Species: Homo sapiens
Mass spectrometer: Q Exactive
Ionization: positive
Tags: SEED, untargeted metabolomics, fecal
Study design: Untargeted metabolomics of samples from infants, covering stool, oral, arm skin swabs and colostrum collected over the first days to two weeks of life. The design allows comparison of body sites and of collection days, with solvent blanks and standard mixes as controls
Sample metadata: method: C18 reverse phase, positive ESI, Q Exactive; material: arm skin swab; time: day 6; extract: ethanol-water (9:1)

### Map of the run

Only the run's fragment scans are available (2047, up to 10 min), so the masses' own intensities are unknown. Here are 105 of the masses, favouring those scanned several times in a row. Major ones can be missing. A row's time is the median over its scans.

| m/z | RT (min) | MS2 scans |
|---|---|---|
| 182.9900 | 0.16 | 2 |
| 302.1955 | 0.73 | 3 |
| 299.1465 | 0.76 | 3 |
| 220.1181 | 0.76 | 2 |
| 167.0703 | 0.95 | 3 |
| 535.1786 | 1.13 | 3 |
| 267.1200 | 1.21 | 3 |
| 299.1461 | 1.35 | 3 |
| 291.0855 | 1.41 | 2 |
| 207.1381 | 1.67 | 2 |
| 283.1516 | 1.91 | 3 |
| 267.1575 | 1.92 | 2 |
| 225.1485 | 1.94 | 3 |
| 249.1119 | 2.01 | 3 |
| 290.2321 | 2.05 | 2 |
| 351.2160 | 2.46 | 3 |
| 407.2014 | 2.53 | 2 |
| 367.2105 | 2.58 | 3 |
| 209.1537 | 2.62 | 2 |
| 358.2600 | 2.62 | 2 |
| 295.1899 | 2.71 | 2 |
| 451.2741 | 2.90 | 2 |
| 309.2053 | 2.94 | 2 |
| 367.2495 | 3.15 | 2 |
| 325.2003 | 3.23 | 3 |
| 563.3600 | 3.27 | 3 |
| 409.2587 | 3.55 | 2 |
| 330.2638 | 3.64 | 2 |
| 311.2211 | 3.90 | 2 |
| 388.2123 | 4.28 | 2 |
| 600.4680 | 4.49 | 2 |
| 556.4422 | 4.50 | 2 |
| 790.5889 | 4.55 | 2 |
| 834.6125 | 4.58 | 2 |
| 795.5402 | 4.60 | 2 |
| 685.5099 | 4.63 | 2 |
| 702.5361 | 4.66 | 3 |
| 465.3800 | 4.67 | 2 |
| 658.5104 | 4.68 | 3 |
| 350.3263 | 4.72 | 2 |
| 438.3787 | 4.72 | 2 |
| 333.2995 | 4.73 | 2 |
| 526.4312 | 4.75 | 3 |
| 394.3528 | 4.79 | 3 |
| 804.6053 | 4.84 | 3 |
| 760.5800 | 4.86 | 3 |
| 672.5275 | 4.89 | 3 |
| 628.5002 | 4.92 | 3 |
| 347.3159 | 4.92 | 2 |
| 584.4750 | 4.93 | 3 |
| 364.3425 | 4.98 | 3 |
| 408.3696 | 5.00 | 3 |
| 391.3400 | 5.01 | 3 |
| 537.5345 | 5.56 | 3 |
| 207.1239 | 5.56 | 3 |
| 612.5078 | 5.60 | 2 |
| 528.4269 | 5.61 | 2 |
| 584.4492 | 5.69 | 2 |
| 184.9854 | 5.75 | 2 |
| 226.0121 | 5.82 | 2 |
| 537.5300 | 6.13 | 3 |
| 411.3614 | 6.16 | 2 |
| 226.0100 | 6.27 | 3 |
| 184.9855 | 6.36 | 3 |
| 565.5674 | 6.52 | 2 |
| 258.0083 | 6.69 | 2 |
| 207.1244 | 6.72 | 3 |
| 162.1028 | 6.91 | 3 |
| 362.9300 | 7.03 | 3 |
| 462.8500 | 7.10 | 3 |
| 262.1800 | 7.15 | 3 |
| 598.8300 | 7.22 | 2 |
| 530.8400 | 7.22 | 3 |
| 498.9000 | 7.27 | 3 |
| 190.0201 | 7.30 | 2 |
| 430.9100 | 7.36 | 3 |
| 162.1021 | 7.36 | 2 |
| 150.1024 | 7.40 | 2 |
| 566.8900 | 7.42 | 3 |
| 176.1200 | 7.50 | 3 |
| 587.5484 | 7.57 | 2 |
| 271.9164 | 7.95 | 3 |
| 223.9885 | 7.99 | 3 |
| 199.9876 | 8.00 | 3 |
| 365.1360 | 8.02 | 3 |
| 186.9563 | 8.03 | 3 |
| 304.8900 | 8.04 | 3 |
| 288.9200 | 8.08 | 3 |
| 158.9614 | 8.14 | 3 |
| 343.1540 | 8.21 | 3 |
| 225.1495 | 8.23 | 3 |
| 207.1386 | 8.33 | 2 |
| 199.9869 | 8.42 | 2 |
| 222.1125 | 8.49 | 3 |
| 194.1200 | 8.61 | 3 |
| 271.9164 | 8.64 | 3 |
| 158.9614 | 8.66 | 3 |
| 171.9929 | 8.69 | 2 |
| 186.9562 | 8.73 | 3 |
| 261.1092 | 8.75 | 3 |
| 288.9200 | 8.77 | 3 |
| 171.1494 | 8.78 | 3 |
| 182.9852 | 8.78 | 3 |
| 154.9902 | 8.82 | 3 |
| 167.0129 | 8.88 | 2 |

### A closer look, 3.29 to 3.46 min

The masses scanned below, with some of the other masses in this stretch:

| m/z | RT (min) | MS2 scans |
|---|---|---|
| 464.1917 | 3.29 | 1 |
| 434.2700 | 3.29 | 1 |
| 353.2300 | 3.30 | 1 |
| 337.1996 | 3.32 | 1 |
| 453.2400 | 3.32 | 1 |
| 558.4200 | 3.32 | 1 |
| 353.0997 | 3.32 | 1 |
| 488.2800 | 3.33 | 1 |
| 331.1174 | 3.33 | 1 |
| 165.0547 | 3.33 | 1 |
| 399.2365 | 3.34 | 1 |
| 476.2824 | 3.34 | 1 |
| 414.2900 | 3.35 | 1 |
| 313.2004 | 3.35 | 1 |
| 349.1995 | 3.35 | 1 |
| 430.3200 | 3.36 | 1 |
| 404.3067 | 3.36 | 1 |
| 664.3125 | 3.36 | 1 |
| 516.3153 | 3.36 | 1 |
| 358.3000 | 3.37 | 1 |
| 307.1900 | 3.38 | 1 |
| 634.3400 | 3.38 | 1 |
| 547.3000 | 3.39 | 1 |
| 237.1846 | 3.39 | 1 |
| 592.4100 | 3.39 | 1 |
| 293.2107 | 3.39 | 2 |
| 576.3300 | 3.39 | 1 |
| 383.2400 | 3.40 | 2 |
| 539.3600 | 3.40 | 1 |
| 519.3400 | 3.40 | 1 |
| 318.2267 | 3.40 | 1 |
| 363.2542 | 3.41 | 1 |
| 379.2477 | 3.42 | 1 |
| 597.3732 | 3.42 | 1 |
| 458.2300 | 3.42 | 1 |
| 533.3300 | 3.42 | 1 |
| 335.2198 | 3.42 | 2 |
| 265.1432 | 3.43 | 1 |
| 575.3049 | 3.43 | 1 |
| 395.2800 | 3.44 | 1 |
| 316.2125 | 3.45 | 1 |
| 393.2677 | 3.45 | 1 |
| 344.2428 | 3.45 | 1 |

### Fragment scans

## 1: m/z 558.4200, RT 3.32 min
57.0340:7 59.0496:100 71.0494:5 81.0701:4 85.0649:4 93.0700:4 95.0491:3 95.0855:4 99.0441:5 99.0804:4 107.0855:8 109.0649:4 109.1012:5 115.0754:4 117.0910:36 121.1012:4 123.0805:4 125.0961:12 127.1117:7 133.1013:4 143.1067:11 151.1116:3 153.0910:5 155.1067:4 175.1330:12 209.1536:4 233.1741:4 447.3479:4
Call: Best structure, with high confidence: PPG (9), CC(O)COC(C)COC(C)COC(C)COC(C)COC(C)COC(C)COC(C)COC(C)CO (C27H56O10, [M+NH4]+). Estimated probability 0.91.
Ranked candidates for C27H56O10 [M+NH4]+:
PPG (9), CC(O)COC(C)COC(C)COC(C)COC(C)COC(C)COC(C)COC(C)COC(C)CO, p=0.91
something else, p=0.09
Assigned peaks:
233.1741: C12H25O4+
175.1330: C9H19O3+
153.0910: C9H13O2+
143.1067: C8H15O2+
127.1117: C8H15O+
117.0910: C6H13O2+
115.0754: C6H11O2+
109.1012: C8H13+
109.0649: C7H9O+
107.0855: C8H11+
99.0804: C6H11O+
99.0441: C5H7O2+
95.0855: C7H11+
81.0701: C6H9+
71.0494: C4H7O+
59.0496: C3H7O+
57.0340: C3H5O+

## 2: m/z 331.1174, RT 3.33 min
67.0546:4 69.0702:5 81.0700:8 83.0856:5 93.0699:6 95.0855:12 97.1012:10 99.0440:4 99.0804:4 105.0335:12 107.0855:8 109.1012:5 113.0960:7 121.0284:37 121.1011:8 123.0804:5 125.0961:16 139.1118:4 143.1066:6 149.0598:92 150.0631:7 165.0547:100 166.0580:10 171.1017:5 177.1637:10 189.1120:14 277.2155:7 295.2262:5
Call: Likely formula C18H18O6 ([M+H]+, ion C18H19O6+). Estimated probability 0.97. Class: Benzene and substituted derivatives.
Ranked candidates for C18H18O6 [M+H]+:
O=C(OCCOCCOC(=O)c1ccc(O)cc1)c1ccccc1 (in silico), p=0.15
O=C(OCCOCCOC(=O)c1ccccc1O)c1ccccc1 (in silico), p=0.03
something else, p=0.82
Assigned peaks:
165.0547: C9H9O3+
149.0598: C9H9O2+
121.0284: C7H5O2+
113.0960: C7H13O+
109.1012: C8H13+
107.0855: C8H11+
105.0335: C7H5O+
97.1012: C7H13+
95.0855: C7H11+
93.0699: C7H9+
83.0856: C6H11+
81.0700: C6H9+
69.0702: C5H9+
67.0546: C5H7+

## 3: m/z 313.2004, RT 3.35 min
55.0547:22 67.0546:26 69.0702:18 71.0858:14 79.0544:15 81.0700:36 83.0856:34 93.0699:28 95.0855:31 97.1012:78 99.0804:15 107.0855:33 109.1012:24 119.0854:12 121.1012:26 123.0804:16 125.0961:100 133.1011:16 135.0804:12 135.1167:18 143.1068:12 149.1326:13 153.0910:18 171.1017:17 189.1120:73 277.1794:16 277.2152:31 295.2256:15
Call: Best ion formula, uncertain: C17H29O5+. Estimated probability 0.88.
Assigned peaks:
277.1794: C17H25O3+ (loss of 2 H2O)
189.1120: C9H17O4+
171.1017: C9H15O3+
153.0910: C9H13O2+
149.1326: C11H17+
143.1068: C8H15O2+
135.1167: C10H15+
135.0804: C9H11O+
133.1011: C10H13+
119.0854: C9H11+
109.1012: C8H13+
107.0855: C8H11+
99.0804: C6H11O+
97.1012: C7H13+
95.0855: C7H11+
93.0699: C7H9+
83.0856: C6H11+
81.0700: C6H9+
79.0544: C6H7+
71.0858: C5H11+
69.0702: C5H9+
67.0546: C5H7+
55.0547: C4H7+

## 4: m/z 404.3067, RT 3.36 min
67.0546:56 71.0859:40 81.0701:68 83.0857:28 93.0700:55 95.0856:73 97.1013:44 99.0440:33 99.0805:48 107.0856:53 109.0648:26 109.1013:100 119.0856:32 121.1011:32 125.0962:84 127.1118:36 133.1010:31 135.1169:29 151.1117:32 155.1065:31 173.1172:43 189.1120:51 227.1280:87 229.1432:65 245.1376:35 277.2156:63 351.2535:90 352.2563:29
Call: Small ions: 135.1169 C10H15+, 133.1010 C10H13+, 119.0856 C9H11+, 109.1013 C8H13+, 107.0856 C8H11+, 97.1013 C7H13+, 95.0856 C7H11+, 93.0700 C7H9+, 83.0857 C6H11+, 81.0701 C6H9+, 71.0859 C5H11+, 67.0546 C5H7+.

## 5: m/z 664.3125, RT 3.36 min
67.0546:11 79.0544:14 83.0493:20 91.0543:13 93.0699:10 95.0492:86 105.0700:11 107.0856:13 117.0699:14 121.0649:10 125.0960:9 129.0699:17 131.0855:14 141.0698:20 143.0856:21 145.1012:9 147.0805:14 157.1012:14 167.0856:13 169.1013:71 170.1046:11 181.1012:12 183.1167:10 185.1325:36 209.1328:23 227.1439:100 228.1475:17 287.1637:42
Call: Likely formula C30H46O15 ([M+NH4]+, ion C30H50NO15+). This scan alone may not settle the call. Estimated probability 0.76.
Assigned peaks:
287.1637: C18H23O3+
227.1439: C16H19O+
209.1328: C16H17+
185.1325: C14H17+
183.1167: C14H15+
181.1012: C14H13+
169.1013: C13H13+
167.0856: C13H11+
157.1012: C12H13+
147.0805: C10H11O+
145.1012: C11H13+
143.0856: C11H11+
141.0698: C11H9+
131.0855: C10H11+
129.0699: C10H9+
121.0649: C8H9O+
117.0699: C9H9+
107.0856: C8H11+
105.0700: C8H9+
95.0492: C6H7O+
93.0699: C7H9+
91.0543: C7H7+
83.0493: C5H7O+
79.0544: C6H7+
67.0546: C5H7+

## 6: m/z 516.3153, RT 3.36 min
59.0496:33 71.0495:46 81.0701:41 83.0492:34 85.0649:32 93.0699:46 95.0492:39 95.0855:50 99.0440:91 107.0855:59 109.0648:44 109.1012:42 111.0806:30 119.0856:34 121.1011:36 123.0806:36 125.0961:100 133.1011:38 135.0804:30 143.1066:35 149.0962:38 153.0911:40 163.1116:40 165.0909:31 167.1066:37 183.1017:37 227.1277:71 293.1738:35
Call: Best ion formula, uncertain: C26H46NO9+. Estimated probability 0.51.
Ranked candidates for C26H42O9 [M+NH4]+:
Pseudomonic acid D, CC(=CC(=O)OCCCCC=CCCC(=O)O)CC1OCC(CC2OC2C(C)C(C)O)C(O)C1O, p=0.43
something else, p=0.57
Assigned peaks:
293.1738: C17H25O4+
227.1277: C12H19O4+
183.1017: C10H15O3+
167.1066: C10H15O2+
165.0909: C10H13O2+
163.1116: C11H15O+
153.0911: C9H13O2+
149.0962: C10H13O+
143.1066: C8H15O2+
135.0804: C9H11O+
133.1011: C10H13+
119.0856: C9H11+
111.0806: C7H11O+
109.1012: C8H13+
109.0648: C7H9O+
107.0855: C8H11+
99.0440: C5H7O2+
95.0855: C7H11+
95.0492: C6H7O+
93.0699: C7H9+
85.0649: C5H9O+
83.0492: C5H7O+
81.0701: C6H9+
71.0495: C4H7O+
59.0496: C3H7O+

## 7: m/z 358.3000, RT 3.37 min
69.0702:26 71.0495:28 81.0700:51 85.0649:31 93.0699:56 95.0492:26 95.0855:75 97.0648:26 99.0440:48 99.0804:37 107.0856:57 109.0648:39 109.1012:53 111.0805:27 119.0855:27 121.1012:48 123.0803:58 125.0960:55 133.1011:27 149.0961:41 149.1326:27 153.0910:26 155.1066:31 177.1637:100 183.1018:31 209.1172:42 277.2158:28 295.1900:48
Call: Small ions: 149.1326 C11H17+, 133.1011 C10H13+, 119.0855 C9H11+, 109.1012 C8H13+, 107.0856 C8H11+, 95.0855 C7H11+, 93.0699 C7H9+, 81.0700 C6H9+, 69.0702 C5H9+.

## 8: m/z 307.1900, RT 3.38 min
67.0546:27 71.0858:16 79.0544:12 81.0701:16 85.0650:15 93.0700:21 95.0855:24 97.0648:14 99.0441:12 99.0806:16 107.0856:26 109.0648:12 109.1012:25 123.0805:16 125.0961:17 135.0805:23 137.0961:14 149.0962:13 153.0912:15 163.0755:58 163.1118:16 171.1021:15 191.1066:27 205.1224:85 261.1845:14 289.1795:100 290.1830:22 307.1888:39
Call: The ion is C18H27O4+. Estimated probability 1.00.
Assigned peaks:
307.1888: C18H27O4+ precursor
289.1795: C18H25O3+ (loss of H2O)
261.1845: C17H25O2+ (loss of CH2O2)
205.1224: C13H17O2+
191.1066: C12H15O2+
171.1021: C9H15O3+
163.1118: C11H15O+
163.0755: C10H11O2+
153.0912: C9H13O2+
149.0962: C10H13O+
137.0961: C9H13O+
135.0805: C9H11O+
109.1012: C8H13+
109.0648: C7H9O+
107.0856: C8H11+
99.0806: C6H11O+
99.0441: C5H7O2+
97.0648: C6H9O+
95.0855: C7H11+
93.0700: C7H9+
85.0650: C5H9O+
81.0701: C6H9+
79.0544: C6H7+
71.0858: C5H11+
67.0546: C5H7+

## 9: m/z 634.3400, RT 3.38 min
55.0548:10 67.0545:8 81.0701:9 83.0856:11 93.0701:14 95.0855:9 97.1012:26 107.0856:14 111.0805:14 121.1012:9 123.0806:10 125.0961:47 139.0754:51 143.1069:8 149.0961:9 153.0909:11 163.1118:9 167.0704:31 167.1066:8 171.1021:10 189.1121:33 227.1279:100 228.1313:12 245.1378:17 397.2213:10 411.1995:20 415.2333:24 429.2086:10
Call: Best ion formula, uncertain: C30H52NO13+. Estimated probability 0.69.
Assigned peaks:
429.2086: C21H33O9+
415.2333: C21H35O8+
411.1995: C21H31O8+
397.2213: C21H33O7+
245.1378: C12H21O5+
227.1279: C12H19O4+
189.1121: C9H17O4+
171.1021: C9H15O3+
167.1066: C10H15O2+
167.0704: C9H11O3+
163.1118: C11H15O+
153.0909: C9H13O2+
149.0961: C10H13O+
143.1069: C8H15O2+
139.0754: C8H11O2+
111.0805: C7H11O+
107.0856: C8H11+
97.1012: C7H13+
95.0855: C7H11+
93.0701: C7H9+
83.0856: C6H11+
81.0701: C6H9+
67.0545: C5H7+
55.0548: C4H7+

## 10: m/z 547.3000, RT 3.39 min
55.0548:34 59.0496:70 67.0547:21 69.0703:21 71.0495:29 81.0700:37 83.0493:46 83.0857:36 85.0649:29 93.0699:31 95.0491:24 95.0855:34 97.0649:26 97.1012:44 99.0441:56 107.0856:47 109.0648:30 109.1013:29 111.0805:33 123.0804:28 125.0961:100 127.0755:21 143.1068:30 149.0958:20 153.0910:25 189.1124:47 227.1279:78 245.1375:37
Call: Small ions: 109.1013 C8H13+, 107.0856 C8H11+, 97.1012 C7H13+, 95.0855 C7H11+, 93.0699 C7H9+, 83.0857 C6H11+, 81.0700 C6H9+, 69.0703 C5H9+, 67.0547 C5H7+, 59.0496 C3H7O+, 55.0548 C4H7+.

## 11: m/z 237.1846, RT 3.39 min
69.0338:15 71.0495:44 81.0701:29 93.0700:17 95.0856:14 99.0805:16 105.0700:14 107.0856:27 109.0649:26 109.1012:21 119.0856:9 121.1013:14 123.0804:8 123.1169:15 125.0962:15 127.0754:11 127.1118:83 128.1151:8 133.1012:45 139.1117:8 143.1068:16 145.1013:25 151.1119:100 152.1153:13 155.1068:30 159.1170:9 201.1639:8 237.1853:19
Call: The ion is C15H25O2+. Estimated probability 1.00.
Assigned peaks:
237.1853: C15H25O2+ precursor
201.1639: C15H21+ (loss of 2 H2O)
159.1170: C12H15+
155.1068: C9H15O2+ (loss of C6H10)
151.1119: C10H15O+ (loss of C5H10O)
143.1068: C8H15O2+ (loss of C7H10)
139.1117: C9H15O+ (loss of C6H10O)
133.1012: C10H13+
127.1118: C8H15O+
127.0754: C7H11O2+
123.1169: C9H15+
119.0856: C9H11+
109.1012: C8H13+
109.0649: C7H9O+
107.0856: C8H11+
105.0700: C8H9+
99.0805: C6H11O+
95.0856: C7H11+
93.0700: C7H9+
81.0701: C6H9+
71.0495: C4H7O+
69.0338: C4H5O+

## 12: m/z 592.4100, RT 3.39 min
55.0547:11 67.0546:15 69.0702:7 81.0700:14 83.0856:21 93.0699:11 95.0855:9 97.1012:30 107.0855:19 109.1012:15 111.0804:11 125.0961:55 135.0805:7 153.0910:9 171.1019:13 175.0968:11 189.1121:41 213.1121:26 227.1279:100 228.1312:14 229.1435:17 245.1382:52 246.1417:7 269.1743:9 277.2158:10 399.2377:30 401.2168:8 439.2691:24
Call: Small ions: 109.1012 C8H13+, 107.0855 C8H11+, 97.1012 C7H13+, 95.0855 C7H11+, 93.0699 C7H9+, 83.0856 C6H11+, 81.0700 C6H9+, 69.0702 C5H9+, 67.0546 C5H7+, 55.0547 C4H7+.

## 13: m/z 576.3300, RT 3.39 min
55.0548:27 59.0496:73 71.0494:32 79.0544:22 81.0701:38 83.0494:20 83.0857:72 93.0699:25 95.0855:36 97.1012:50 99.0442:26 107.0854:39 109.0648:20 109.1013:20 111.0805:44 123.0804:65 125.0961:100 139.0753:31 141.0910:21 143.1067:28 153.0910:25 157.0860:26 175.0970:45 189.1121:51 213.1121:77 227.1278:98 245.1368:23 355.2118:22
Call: Small ions: 109.1013 C8H13+, 107.0854 C8H11+, 97.1012 C7H13+, 95.0855 C7H11+, 93.0699 C7H9+, 83.0857 C6H11+, 81.0701 C6H9+, 79.0544 C6H7+, 59.0496 C3H7O+, 55.0548 C4H7+. Ranked ion formulas (unconfirmed): C28H51NO9P+, score 0.15.

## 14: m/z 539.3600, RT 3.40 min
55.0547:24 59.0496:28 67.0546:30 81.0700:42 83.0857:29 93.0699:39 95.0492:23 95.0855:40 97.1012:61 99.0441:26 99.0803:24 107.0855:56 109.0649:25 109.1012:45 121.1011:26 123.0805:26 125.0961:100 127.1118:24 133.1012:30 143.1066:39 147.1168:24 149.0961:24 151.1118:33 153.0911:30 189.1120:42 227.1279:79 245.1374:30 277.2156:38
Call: Best ion formula, uncertain: C30H51O8+. Estimated probability 0.88.
Assigned peaks:
277.2156: C18H29O2+
245.1374: C12H21O5+
227.1279: C12H19O4+
189.1120: C9H17O4+
153.0911: C9H13O2+
151.1118: C10H15O+
149.0961: C10H13O+
147.1168: C11H15+
143.1066: C8H15O2+
133.1012: C10H13+
127.1118: C8H15O+
109.1012: C8H13+
109.0649: C7H9O+
107.0855: C8H11+
99.0803: C6H11O+
99.0441: C5H7O2+
97.1012: C7H13+
95.0855: C7H11+
95.0492: C6H7O+
93.0699: C7H9+
83.0857: C6H11+
81.0700: C6H9+
67.0546: C5H7+
59.0496: C3H7O+
55.0547: C4H7+

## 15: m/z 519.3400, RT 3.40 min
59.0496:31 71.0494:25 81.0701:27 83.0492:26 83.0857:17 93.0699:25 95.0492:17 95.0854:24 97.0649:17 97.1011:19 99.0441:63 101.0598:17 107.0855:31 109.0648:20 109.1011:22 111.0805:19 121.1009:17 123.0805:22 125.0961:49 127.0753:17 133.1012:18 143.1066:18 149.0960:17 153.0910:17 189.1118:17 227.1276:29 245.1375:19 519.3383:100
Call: Small ions: 133.1012 C10H13+, 109.1011 C8H13+, 107.0855 C8H11+, 97.1011 C7H13+, 95.0854 C7H11+, 93.0699 C7H9+, 83.0857 C6H11+, 81.0701 C6H9+, 59.0496 C3H7O+.

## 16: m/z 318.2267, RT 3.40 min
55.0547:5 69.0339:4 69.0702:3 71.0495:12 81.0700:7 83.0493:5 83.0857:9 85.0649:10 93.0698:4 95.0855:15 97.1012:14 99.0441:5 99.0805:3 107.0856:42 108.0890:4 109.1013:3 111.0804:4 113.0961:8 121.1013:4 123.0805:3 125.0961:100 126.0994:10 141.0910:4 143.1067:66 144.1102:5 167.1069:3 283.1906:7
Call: Likely formula C16H28O5 ([M+NH4]+, ion C16H32NO5+). Estimated probability 0.99.
Assigned peaks:
283.1906: C16H27O4+ (loss of H2O + NH3)
143.1067: C8H15O2+
141.0910: C8H13O2+
113.0961: C7H13O+
111.0804: C7H11O+
107.0856: C8H11+
99.0441: C5H7O2+
97.1012: C7H13+
95.0855: C7H11+
85.0649: C5H9O+
83.0857: C6H11+
83.0493: C5H7O+
81.0700: C6H9+
71.0495: C4H7O+
55.0547: C4H7+

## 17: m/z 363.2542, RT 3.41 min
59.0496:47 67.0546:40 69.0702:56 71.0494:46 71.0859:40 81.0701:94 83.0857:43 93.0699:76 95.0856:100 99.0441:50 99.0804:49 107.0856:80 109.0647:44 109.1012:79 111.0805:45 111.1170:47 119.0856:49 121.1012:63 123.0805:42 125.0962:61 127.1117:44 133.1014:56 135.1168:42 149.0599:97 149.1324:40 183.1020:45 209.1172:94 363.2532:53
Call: The ion is C22H35O4+. Estimated probability 1.00. Class: Prenol lipids.
Assigned peaks:
363.2532: C22H35O4+ precursor
209.1172: C12H17O3+
183.1020: C10H15O3+
149.1324: C11H17+
149.0599: C9H9O2+
135.1168: C10H15+
133.1014: C10H13+
127.1117: C8H15O+
119.0856: C9H11+
111.1170: C8H15+
111.0805: C7H11O+
109.1012: C8H13+
109.0647: C7H9O+
107.0856: C8H11+
99.0804: C6H11O+
99.0441: C5H7O2+
95.0856: C7H11+
93.0699: C7H9+
83.0857: C6H11+
81.0701: C6H9+
71.0859: C5H11+
71.0494: C4H7O+
69.0702: C5H9+
67.0546: C5H7+
59.0496: C3H7O+

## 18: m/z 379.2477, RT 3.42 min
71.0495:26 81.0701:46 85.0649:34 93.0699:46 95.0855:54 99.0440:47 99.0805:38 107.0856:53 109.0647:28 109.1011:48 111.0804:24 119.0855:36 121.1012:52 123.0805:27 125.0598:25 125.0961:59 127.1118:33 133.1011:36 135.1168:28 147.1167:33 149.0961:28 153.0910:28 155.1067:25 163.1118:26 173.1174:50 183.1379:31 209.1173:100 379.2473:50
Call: Likely formula C22H34O5 ([M+H]+, ion C22H35O5+). Estimated probability 0.82.
Assigned peaks:
379.2473: C22H35O5+ precursor
209.1173: C12H17O3+
183.1379: C11H19O2+
173.1174: C9H17O3+
163.1118: C11H15O+
155.1067: C9H15O2+
153.0910: C9H13O2+
149.0961: C10H13O+
147.1167: C11H15+
135.1168: C10H15+
133.1011: C10H13+
127.1118: C8H15O+
125.0598: C7H9O2+
119.0855: C9H11+
111.0804: C7H11O+
109.1011: C8H13+
109.0647: C7H9O+
107.0856: C8H11+
99.0805: C6H11O+
99.0440: C5H7O2+
95.0855: C7H11+
93.0699: C7H9+
85.0649: C5H9O+
81.0701: C6H9+
71.0495: C4H7O+

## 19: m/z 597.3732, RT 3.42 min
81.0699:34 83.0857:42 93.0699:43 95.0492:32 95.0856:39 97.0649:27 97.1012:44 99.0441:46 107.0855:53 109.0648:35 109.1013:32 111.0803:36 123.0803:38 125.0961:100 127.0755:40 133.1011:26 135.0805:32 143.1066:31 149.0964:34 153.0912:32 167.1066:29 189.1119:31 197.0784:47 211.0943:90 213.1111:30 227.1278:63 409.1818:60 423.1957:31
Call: Small ions: 133.1011 C10H13+, 109.1013 C8H13+, 107.0855 C8H11+, 97.1012 C7H13+, 95.0856 C7H11+, 93.0699 C7H9+, 83.0857 C6H11+, 81.0699 C6H9+.

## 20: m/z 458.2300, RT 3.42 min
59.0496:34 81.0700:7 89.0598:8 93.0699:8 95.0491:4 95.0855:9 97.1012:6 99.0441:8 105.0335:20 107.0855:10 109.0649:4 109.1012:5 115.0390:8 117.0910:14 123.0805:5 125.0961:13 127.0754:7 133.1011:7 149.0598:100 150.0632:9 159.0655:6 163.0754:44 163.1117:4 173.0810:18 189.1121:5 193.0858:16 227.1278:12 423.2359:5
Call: Small ions: 133.1011 C10H13+, 115.0390 C5H7O3+, 109.1012 C8H13+, 107.0855 C8H11+, 97.1012 C7H13+, 95.0855 C7H11+, 93.0699 C7H9+, 89.0598 C4H9O2+, 81.0700 C6H9+, 59.0496 C3H7O+.

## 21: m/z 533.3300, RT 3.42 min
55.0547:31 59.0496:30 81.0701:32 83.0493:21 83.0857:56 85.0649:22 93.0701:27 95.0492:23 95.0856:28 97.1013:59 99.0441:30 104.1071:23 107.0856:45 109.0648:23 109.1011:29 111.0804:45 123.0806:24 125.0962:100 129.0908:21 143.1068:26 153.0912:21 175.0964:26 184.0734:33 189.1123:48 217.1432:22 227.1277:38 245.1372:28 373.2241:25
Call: Small ions: 109.1011 C8H13+, 107.0856 C8H11+, 104.1071 C5H14NO+, 97.1013 C7H13+, 95.0856 C7H11+, 93.0701 C7H9+, 83.0857 C6H11+, 81.0701 C6H9+, 59.0496 C3H7O+, 55.0547 C4H7+. Possible markers: 104.1071 (choline).

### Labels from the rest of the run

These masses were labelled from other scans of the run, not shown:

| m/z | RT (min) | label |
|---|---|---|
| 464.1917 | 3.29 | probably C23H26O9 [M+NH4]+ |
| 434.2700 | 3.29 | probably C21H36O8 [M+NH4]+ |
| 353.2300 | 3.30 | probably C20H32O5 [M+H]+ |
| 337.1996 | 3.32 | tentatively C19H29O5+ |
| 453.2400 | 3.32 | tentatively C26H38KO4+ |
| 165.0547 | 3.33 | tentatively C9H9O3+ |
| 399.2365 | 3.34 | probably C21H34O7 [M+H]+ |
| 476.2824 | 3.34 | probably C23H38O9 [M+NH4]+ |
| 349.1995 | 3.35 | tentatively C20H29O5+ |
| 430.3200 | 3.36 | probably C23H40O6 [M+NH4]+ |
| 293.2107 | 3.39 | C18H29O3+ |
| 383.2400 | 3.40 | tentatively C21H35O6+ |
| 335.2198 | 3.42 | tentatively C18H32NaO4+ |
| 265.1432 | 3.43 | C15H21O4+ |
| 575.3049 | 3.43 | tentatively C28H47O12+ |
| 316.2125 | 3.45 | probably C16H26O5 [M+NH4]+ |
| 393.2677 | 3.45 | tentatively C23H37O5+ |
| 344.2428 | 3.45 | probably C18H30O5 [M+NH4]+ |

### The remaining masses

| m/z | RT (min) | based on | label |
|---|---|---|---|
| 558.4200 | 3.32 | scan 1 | PPG (9), C27H56O10 [M+NH4]+, usually a lab contaminant |
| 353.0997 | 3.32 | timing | probably [M+Na]+ of the molecule that gives 331.1174 (C18H18O6) |
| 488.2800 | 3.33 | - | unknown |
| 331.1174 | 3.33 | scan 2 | probably C18H18O6 [M+H]+ |
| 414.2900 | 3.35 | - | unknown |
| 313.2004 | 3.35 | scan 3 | tentatively C17H29O5+ |
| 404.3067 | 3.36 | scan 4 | unknown |
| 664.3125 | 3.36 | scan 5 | probably C30H46O15 [M+NH4]+ |
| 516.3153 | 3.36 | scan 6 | tentatively C26H46NO9+ |
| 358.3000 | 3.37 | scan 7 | unknown |
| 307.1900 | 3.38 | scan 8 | C18H27O4+ |
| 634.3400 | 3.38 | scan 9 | tentatively C30H52NO13+ |
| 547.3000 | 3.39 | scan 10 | unknown |
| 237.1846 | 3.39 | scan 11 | C15H25O2+ |
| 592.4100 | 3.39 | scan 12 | unknown |
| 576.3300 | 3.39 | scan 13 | unknown |
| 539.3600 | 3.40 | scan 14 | tentatively C30H51O8+ |
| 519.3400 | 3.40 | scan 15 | unknown |
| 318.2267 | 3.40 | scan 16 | probably C16H28O5 [M+NH4]+ |
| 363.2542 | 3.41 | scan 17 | C22H35O4+ |
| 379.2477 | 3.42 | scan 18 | probably C22H34O5 [M+H]+ |
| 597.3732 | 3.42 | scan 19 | unknown |
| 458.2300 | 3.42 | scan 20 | unknown |
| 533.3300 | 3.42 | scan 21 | unknown |
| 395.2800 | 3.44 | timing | probably [M+H-H2O]+ of the molecule that gives 430.3200 (C23H40O6) |

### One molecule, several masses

- At 3.33 min, 2 masses probably come from one molecule, C18H18O6: 331.1174 [M+H]+ and 353.0997 [M+Na]+.
- At 3.36 min, 2 masses probably come from one molecule, C23H40O6: 430.3200 [M+NH4]+ and 395.2800 [M+H-H2O]+.